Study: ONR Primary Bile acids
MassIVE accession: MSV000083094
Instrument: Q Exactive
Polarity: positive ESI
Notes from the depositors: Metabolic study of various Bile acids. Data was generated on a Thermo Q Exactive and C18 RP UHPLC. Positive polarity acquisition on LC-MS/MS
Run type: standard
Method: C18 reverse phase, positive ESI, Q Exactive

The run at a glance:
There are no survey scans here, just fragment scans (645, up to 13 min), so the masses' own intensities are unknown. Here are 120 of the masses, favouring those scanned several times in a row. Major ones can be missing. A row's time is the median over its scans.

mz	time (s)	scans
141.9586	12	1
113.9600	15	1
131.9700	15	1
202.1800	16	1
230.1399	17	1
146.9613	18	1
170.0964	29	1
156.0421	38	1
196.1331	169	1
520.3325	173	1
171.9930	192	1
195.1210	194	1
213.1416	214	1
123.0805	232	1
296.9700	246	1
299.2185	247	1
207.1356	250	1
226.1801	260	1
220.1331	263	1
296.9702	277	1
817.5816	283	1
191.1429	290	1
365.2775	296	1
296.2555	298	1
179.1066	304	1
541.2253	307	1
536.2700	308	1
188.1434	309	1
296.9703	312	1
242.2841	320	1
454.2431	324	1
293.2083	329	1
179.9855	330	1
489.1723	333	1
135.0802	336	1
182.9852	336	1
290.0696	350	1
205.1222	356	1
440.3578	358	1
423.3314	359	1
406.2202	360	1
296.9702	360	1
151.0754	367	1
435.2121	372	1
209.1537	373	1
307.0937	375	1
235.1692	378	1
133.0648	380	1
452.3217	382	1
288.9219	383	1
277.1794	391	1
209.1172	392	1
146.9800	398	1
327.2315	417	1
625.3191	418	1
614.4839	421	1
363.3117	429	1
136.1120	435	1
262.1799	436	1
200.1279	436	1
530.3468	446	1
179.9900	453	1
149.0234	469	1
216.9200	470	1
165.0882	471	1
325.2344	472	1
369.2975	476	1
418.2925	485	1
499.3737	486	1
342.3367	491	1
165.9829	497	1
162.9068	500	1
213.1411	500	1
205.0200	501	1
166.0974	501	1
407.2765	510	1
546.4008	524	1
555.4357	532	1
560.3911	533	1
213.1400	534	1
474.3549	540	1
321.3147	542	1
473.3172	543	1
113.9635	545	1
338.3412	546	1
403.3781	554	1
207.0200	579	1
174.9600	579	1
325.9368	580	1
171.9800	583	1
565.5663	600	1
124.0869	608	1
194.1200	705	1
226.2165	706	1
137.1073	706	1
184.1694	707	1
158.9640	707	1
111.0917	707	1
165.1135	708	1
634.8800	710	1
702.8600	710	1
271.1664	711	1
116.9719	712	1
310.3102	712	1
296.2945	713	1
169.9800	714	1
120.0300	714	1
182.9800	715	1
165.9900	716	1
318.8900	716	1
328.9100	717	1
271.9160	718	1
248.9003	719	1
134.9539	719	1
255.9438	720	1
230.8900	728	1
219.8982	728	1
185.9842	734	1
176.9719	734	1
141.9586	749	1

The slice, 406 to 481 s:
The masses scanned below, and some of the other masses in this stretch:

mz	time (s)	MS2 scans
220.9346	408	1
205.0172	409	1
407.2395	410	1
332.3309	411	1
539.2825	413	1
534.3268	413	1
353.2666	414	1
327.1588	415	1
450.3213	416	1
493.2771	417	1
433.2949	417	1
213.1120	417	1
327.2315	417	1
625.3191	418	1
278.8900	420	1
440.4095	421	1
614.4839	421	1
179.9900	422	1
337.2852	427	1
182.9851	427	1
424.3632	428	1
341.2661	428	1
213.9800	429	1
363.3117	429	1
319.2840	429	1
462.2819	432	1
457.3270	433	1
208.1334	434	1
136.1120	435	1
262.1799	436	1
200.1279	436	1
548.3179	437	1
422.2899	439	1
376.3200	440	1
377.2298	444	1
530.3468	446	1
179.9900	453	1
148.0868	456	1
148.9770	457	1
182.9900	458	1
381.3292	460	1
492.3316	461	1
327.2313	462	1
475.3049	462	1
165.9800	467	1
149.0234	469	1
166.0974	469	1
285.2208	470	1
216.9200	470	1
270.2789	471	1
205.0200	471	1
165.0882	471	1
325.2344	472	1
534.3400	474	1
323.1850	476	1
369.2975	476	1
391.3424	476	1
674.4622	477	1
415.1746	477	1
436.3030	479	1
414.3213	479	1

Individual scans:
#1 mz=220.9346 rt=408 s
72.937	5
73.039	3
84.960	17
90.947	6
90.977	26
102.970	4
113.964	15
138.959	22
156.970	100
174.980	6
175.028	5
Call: Reads as inorganic or metal-containing ion.

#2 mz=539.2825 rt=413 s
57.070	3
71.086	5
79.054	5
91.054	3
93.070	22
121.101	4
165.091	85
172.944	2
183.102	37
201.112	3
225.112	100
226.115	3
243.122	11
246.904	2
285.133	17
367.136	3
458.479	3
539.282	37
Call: Ion C26H44NaO10+, likely [M+Na]+ of C26H44O10; structure open.
Peak formulas, by exact mass:
  71.086 = C5H11+
  79.054 = C6H7+
  93.070 = C7H9+
  121.101 = C9H13+
  165.091 = C10H13O2+
  183.102 = C10H15O3+
  225.112 = C12H17O4+
  243.122 = C12H19O5+
  285.133 = C14H21O6+
  539.282 = C26H44NaO10+ (precursor)

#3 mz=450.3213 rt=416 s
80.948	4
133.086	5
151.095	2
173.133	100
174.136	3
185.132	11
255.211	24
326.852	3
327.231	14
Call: Likely CC(C)c1ccc2c(c1)CCC1C(C)(C(=O)OCCOCCOCCO)CCCC21C (C26H40O5, [M+NH4]+). Likely class: Prenol lipids.
Peak formulas, by exact mass:
  173.133 = C13H17+
  185.132 = C14H17+
  255.211 = C19H27+
Candidates for C26H40O5 [M+NH4]+, with the chance of each:
  CC(C)c1ccc2c(c1)CCC1C(C)(C(=O)OCCOCCOCCO)CCCC21C (75%)
  none of these (25%)

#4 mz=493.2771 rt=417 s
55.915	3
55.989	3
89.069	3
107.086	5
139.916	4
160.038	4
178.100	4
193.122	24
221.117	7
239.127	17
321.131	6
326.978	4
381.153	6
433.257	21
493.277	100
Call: Ion C25H42NaO8+, likely [M+Na]+ of C25H42O8; structure open.
Peak formulas, by exact mass:
  107.086 = C8H11+
  193.122 = C12H17O2+
  221.117 = C13H17O3+
  239.127 = C13H19O4+
  321.131 = C15H22NaO6+
  381.153 = C17H26NaO8+
  433.257 = C23H38NaO6+ (loss of C2H4O2)
  493.277 = C25H42NaO8+ (precursor)

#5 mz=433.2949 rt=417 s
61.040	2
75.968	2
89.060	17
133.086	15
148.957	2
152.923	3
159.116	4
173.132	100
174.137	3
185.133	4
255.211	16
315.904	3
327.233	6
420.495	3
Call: Comes out with scan 3, and together they fit one molecule, C26H40O5, as [M+NH4]+ there and [M+H]+ here. [M+H]+ of C26H40O5; best candidate, uncertain: CC(C)c1ccc2c(c1)CCC1C(C)(C(=O)OCCOCCOCCO)CCCC21C. Likely class: Prenol lipids.
Peak formulas, by exact mass:
  159.116 = C12H15+
  173.132 = C13H17+
  185.133 = C14H17+
  255.211 = C19H27+
  327.233 = C22H31O2+
Candidates for C26H40O5 [M+H]+, with the chance of each:
  CC(C)c1ccc2c(c1)CCC1C(C)(C(=O)OCCOCCOCCO)CCCC21C (67%)
  none of these (33%)

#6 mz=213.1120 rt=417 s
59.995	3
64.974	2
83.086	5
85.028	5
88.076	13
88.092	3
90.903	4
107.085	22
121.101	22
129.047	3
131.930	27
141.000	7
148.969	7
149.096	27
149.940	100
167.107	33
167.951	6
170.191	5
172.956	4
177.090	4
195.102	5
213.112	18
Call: Tentative composition C11H17O4+. This spectrum alone may not be enough to confirm it.

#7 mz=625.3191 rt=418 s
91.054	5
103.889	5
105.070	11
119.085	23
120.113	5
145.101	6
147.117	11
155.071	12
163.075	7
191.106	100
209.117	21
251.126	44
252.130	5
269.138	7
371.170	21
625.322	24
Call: Fragments with one fitting formula: 155.071 C8H11O3+, 145.101 C11H13+, 120.113 C4H14N3O+, 119.085 C9H11+, 105.070 C8H9+.

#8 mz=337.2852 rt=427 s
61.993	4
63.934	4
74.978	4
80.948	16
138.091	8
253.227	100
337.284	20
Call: Fragments with one fitting formula: 138.091 C8H12NO+. Formula candidates: C20H37N2O2+ 0.16.

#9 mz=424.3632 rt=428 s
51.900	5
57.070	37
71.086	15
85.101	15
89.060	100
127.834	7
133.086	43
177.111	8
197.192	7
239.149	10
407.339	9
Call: Tentatively Laureth-5, CCCCCCCCCCCCOCCOCCOCCOCCOCCO or a related isomer (C22H46O6, [M+NH4]+). Likely class: Organooxygen compounds.
Peak formulas, by exact mass:
  57.070 = C4H9+
  71.086 = C5H11+
  85.101 = C6H13+
  239.149 = C10H23O6+

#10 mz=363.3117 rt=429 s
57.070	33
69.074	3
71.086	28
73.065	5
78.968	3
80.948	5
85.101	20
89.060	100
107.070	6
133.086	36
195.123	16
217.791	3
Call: [M+H]+ of C20H42O5; probably 3,6,9,12-Tetraoxatetracosan-1-ol, CCCCCCCCCCCCOCCOCCOCCOCCO or a near isomer. Likely class: Organooxygen compounds.
Peak formulas, by exact mass:
  57.070 = C4H9+
  71.086 = C5H11+
  73.065 = C4H9O+
  85.101 = C6H13+
  107.070 = C4H11O3+
  195.123 = C8H19O5+

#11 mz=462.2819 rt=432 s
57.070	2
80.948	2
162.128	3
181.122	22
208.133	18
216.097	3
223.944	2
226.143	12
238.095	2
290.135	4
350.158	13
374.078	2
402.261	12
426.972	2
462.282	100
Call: Tentative composition C24H41NNaO6+.
Peak formulas, by exact mass:
  57.070 = C4H9+
  162.128 = C11H16N+
  181.122 = C11H17O2+
  208.133 = C12H18NO2+
  226.143 = C12H20NO3+
  350.158 = C16H25NNaO6+
  402.261 = C22H37NNaO4+ (loss of C2H4O2)
  462.282 = C24H41NNaO6+ (precursor)

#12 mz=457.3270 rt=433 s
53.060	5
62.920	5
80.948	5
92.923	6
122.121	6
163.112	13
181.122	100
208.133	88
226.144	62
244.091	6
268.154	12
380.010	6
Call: Tentative composition C24H45N2O6+.
Peak formulas, by exact mass:
  163.112 = C11H15O+
  181.122 = C11H17O2+
  208.133 = C12H18NO2+
  226.144 = C12H20NO3+
  268.154 = C14H22NO4+

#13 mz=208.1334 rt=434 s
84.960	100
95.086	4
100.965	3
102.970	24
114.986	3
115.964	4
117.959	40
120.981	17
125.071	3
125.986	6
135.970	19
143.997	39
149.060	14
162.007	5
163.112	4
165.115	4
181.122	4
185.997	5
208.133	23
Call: Tentative composition C12H18NO2+. This spectrum alone may not be enough to confirm it. Some main peaks are unassigned, so the spectrum may be mixed.

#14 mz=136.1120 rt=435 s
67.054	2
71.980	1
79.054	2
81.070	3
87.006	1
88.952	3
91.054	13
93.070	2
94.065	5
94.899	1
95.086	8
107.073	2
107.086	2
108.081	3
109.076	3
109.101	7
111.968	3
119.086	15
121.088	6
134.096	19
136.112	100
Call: Ion formula C9H14N+; adduct and structure open.
Peak formulas, by exact mass:
  67.054 = C5H7+ (loss of C4H7N)
  79.054 = C6H7+ (loss of C3H7N)
  81.070 = C6H9+ (loss of C3H5N)
  91.054 = C7H7+ (loss of C2H7N)
  93.070 = C7H9+ (loss of C2H5N)
  94.065 = C6H8N+ (loss of C3H6)
  95.086 = C7H11+ (loss of C2H3N)
  107.073 = C7H9N+•
  107.086 = C8H11+ (loss of CH3N)
  108.081 = C7H10N+ (loss of C2H4)
  109.101 = C8H13+ (loss of HCN)
  119.086 = C9H11+ (loss of NH3)
  121.088 = C8H11N+•
  136.112 = C9H14N+ (precursor)

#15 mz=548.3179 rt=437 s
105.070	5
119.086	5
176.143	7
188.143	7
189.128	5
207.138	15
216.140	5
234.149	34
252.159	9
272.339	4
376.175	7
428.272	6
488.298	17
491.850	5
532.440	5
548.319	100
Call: Losses from the precursor: C2H4O2 to 488.298. Fragments with one fitting formula: 105.070 C8H9+.

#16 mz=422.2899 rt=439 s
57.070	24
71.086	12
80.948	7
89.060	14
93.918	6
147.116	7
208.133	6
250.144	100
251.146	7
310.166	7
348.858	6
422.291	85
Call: Tentative composition C24H40NO5+.
Peak formulas, by exact mass:
  57.070 = C4H9+
  71.086 = C5H11+
  147.116 = C11H15+
  208.133 = C12H18NO2+
  250.144 = C14H20NO3+
  422.291 = C24H40NO5+ (precursor)

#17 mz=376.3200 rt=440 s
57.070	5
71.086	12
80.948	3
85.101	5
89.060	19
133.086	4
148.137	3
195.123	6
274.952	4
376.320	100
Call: Fragments with one fitting formula: 133.086 C6H13O3+, 89.060 C4H9O2+, 85.101 C6H13+, 71.086 C5H11+, 57.070 C4H9+. Commonly read as 133.086 (polyethylene glycol unit), 89.060 (polyethylene glycol unit), though other structures fit.

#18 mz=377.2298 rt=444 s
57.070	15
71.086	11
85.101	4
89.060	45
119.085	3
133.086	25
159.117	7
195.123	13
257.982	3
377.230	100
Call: Fragments with one fitting formula: 159.117 C12H15+, 133.086 C6H13O3+, 119.085 C9H11+, 89.060 C4H9O2+, 85.101 C6H13+, 71.086 C5H11+, 57.070 C4H9+. Commonly read as 133.086 (polyethylene glycol unit), 89.060 (polyethylene glycol unit), though other structures fit. Formula candidates: C20H34NaO5+ 0.17.

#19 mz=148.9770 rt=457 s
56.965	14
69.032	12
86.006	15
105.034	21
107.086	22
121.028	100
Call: Reads as inorganic or metal-containing ion. This scan alone may not settle the call.

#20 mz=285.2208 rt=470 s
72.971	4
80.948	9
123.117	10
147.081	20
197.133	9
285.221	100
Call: Tentative composition C20H29O+. Likely class: Prenol lipids.
Peak formulas, by exact mass:
  123.117 = C9H15+
  147.081 = C10H11O+
  197.133 = C15H17+ (loss of C5H12O)
  285.221 = C20H29O+ (precursor)
Candidates for C20H28O [M+H]+, with the chance of each:
  7-Dehydroabietanone, CC(C)c1ccc2c(c1)C(=O)CC1C(C)(C)CCCC21C (11%)
  none of these (89%)

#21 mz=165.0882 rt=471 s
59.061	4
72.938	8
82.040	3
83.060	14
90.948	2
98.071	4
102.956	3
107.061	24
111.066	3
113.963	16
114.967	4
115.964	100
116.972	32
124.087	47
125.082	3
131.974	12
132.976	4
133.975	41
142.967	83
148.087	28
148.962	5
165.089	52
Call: Tentative composition C6H9N6+. This spectrum alone may not be enough to confirm it. Some main peaks are unassigned, so the spectrum may be mixed.

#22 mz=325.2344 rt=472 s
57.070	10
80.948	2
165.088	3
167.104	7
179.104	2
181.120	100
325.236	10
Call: Fragments with one fitting formula: 57.070 C4H9+. Formula candidates: C17H34NaO4+ 0.24.

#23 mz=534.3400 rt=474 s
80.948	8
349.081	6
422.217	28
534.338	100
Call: Tentative composition C28H49NNaO7+.

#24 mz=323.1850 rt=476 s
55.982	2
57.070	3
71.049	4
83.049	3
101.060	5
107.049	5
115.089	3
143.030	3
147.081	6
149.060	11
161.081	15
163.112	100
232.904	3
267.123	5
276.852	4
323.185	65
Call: Tentative composition C18H27O5+.
Peak formulas, by exact mass:
  101.060 = C5H9O2+
  107.049 = C7H7O+
  147.081 = C10H11O+
  149.060 = C9H9O2+
  161.081 = C7H13O4+
  163.112 = C11H15O+
  267.123 = C14H19O5+ (loss of C4H8)
  323.185 = C18H27O5+ (precursor)
Candidates for C18H26O5 [M+H]+, with the chance of each:
  CC(C)(C)c1cc(CCC(=O)OCC2(CO)COC2)ccc1O (in silico) (14%)
  none of these (86%)

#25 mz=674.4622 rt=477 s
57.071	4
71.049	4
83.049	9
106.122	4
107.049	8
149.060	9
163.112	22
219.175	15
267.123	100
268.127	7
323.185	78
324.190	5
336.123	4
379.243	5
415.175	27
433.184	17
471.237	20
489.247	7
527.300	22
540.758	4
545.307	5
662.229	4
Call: Likely CC(C)(C)c1cc(CCC(=O)OCC(CO)(CO)COC(=O)CCc2cc(C(C)(C)C)c(O)c(C(C)(C)C)c2)cc(C(C)(C)C)c1O (C39H60O8, [M+NH4]+). Likely class: Benzene and substituted derivatives.
Peak formulas, by exact mass:
  57.071 = C4H9+
  83.049 = C5H7O+
  107.049 = C7H7O+ hydroxybenzyl
  149.060 = C9H9O2+
  163.112 = C11H15O+
  219.175 = C15H23O+
  267.123 = C14H19O5+
  323.185 = C18H27O5+
  336.123 = C20H18NO4+
Candidates for C39H60O8 [M+NH4]+, with the chance of each:
  CC(C)(C)c1cc(CCC(=O)OCC(CO)(CO)COC(=O)CCc2cc(C(C)(C)C)c(O)c(C(C)(C)C)c2)cc(C(C)(C)C)c1O (76%)
  none of these (24%)

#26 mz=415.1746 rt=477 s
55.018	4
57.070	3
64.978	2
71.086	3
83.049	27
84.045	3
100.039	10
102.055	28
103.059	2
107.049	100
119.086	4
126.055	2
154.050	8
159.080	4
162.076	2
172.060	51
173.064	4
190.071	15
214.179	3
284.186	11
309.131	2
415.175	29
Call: Fragments with one fitting formula: 172.060 C7H10NO4+, 154.050 C7H8NO3+, 107.049 C7H7O+, 102.055 C4H8NO2+, 100.039 C4H6NO2+, 83.049 C5H7O+.

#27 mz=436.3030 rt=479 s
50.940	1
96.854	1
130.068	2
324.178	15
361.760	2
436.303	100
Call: Tentative composition C23H43NNaO5+.
Peak formulas, by exact mass:
  324.178 = C15H27NNaO5+
  436.303 = C23H43NNaO5+ (precursor)

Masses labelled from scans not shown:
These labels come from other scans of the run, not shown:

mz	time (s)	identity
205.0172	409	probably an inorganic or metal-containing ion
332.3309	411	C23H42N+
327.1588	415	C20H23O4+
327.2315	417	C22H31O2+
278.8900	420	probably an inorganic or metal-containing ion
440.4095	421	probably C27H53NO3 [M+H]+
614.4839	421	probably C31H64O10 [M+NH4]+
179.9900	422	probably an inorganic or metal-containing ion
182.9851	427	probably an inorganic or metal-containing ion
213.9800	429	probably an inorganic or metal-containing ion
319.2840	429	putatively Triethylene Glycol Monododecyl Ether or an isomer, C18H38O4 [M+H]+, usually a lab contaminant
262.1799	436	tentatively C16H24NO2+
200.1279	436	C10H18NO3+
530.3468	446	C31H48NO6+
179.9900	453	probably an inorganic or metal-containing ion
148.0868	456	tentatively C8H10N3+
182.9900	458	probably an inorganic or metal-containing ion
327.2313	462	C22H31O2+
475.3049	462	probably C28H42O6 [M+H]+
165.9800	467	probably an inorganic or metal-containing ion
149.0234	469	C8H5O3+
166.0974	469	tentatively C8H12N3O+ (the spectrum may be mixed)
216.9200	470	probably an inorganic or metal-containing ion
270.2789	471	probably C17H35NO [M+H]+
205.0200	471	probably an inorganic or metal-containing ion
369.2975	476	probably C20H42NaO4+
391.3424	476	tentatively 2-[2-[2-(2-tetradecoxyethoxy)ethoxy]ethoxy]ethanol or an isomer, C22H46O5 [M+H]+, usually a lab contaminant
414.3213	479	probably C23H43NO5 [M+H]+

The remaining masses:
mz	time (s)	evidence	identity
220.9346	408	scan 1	probably an inorganic or metal-containing ion
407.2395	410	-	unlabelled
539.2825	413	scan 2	probably C26H44O10 [M+Na]+
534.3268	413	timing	probably [M+NH4]+ of the molecule that gives 539.2825 (C26H44O10)
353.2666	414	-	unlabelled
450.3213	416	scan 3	likely CC(C)c1ccc2c(c1)CCC1C(C)(C(=O)OCCOCCOCCO)CCCC21C, C26H40O5 [M+NH4]+, usually a lab contaminant
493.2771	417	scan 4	probably C25H42O8 [M+Na]+
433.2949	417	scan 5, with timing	probably [M+H]+ of the molecule that gives 450.3213 (C26H40O5), usually a lab contaminant
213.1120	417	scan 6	tentatively C11H17O4+
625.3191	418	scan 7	unlabelled
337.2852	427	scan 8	unlabelled
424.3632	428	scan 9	tentatively Laureth-5 or an isomer, C22H46O6 [M+NH4]+, usually a lab contaminant
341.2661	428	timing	probably [M+Na]+ of the molecule that gives 319.2840 (putatively Triethylene Glycol Monododecyl Ether or an isomer), usually a lab contaminant
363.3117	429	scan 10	likely 3,6,9,12-Tetraoxatetracosan-1-ol or an isomer, C20H42O5 [M+H]+, usually a lab contaminant
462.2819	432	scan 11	tentatively C24H41NNaO6+
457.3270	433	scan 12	tentatively C24H45N2O6+
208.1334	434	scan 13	tentatively C12H18NO2+ (the spectrum may be mixed)
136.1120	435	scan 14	C9H14N+
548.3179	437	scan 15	unlabelled
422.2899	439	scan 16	tentatively C24H40NO5+
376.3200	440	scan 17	unlabelled
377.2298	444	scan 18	unlabelled
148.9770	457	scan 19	probably an inorganic or metal-containing ion
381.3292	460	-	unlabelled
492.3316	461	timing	probably [M+NH4]+ of the molecule that gives 475.3049 (C28H42O6)
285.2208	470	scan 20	tentatively C20H29O+
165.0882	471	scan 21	tentatively C6H9N6+ (the spectrum may be mixed)
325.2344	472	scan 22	unlabelled
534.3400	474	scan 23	tentatively C28H49NNaO7+
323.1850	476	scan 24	tentatively C18H27O5+
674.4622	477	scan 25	likely CC(C)(C)c1cc(CCC(=O)OCC(CO)(CO)COC(=O)CCc2cc(C(C)(C)C)c(O)c(C(C)(C)C)c2)cc(C(C)(C)C)c1O, C39H60O8 [M+NH4]+, usually a lab contaminant
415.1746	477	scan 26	unlabelled
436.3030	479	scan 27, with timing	probably [M+Na]+ of the molecule that gives 414.3213 (C23H43NO5)

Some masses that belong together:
- At 413 s, 2 masses probably come from one molecule, C26H44O10: 539.2825 [M+Na]+ and 534.3268 [M+NH4]+.
- At 416 s, 2 masses probably come from one molecule, likely CC(C)c1ccc2c(c1)CCC1C(C)(C(=O)OCCOCCOCCO)CCCC21C (C26H40O5), usually a lab contaminant: 450.3213 [M+NH4]+ and 433.2949 [M+H]+.
- At 429 s, 2 masses probably come from one molecule, putatively Triethylene Glycol Monododecyl Ether or an isomer (C18H38O4), usually a lab contaminant: 319.2840 [M+H]+ and 341.2661 [M+Na]+.
- At 462 s, 2 masses probably come from one molecule, C28H42O6: 475.3049 [M+H]+ and 492.3316 [M+NH4]+.
- At 479 s, 2 masses probably come from one molecule, C23H43NO5: 414.3213 [M+H]+ and 436.3030 [M+Na]+.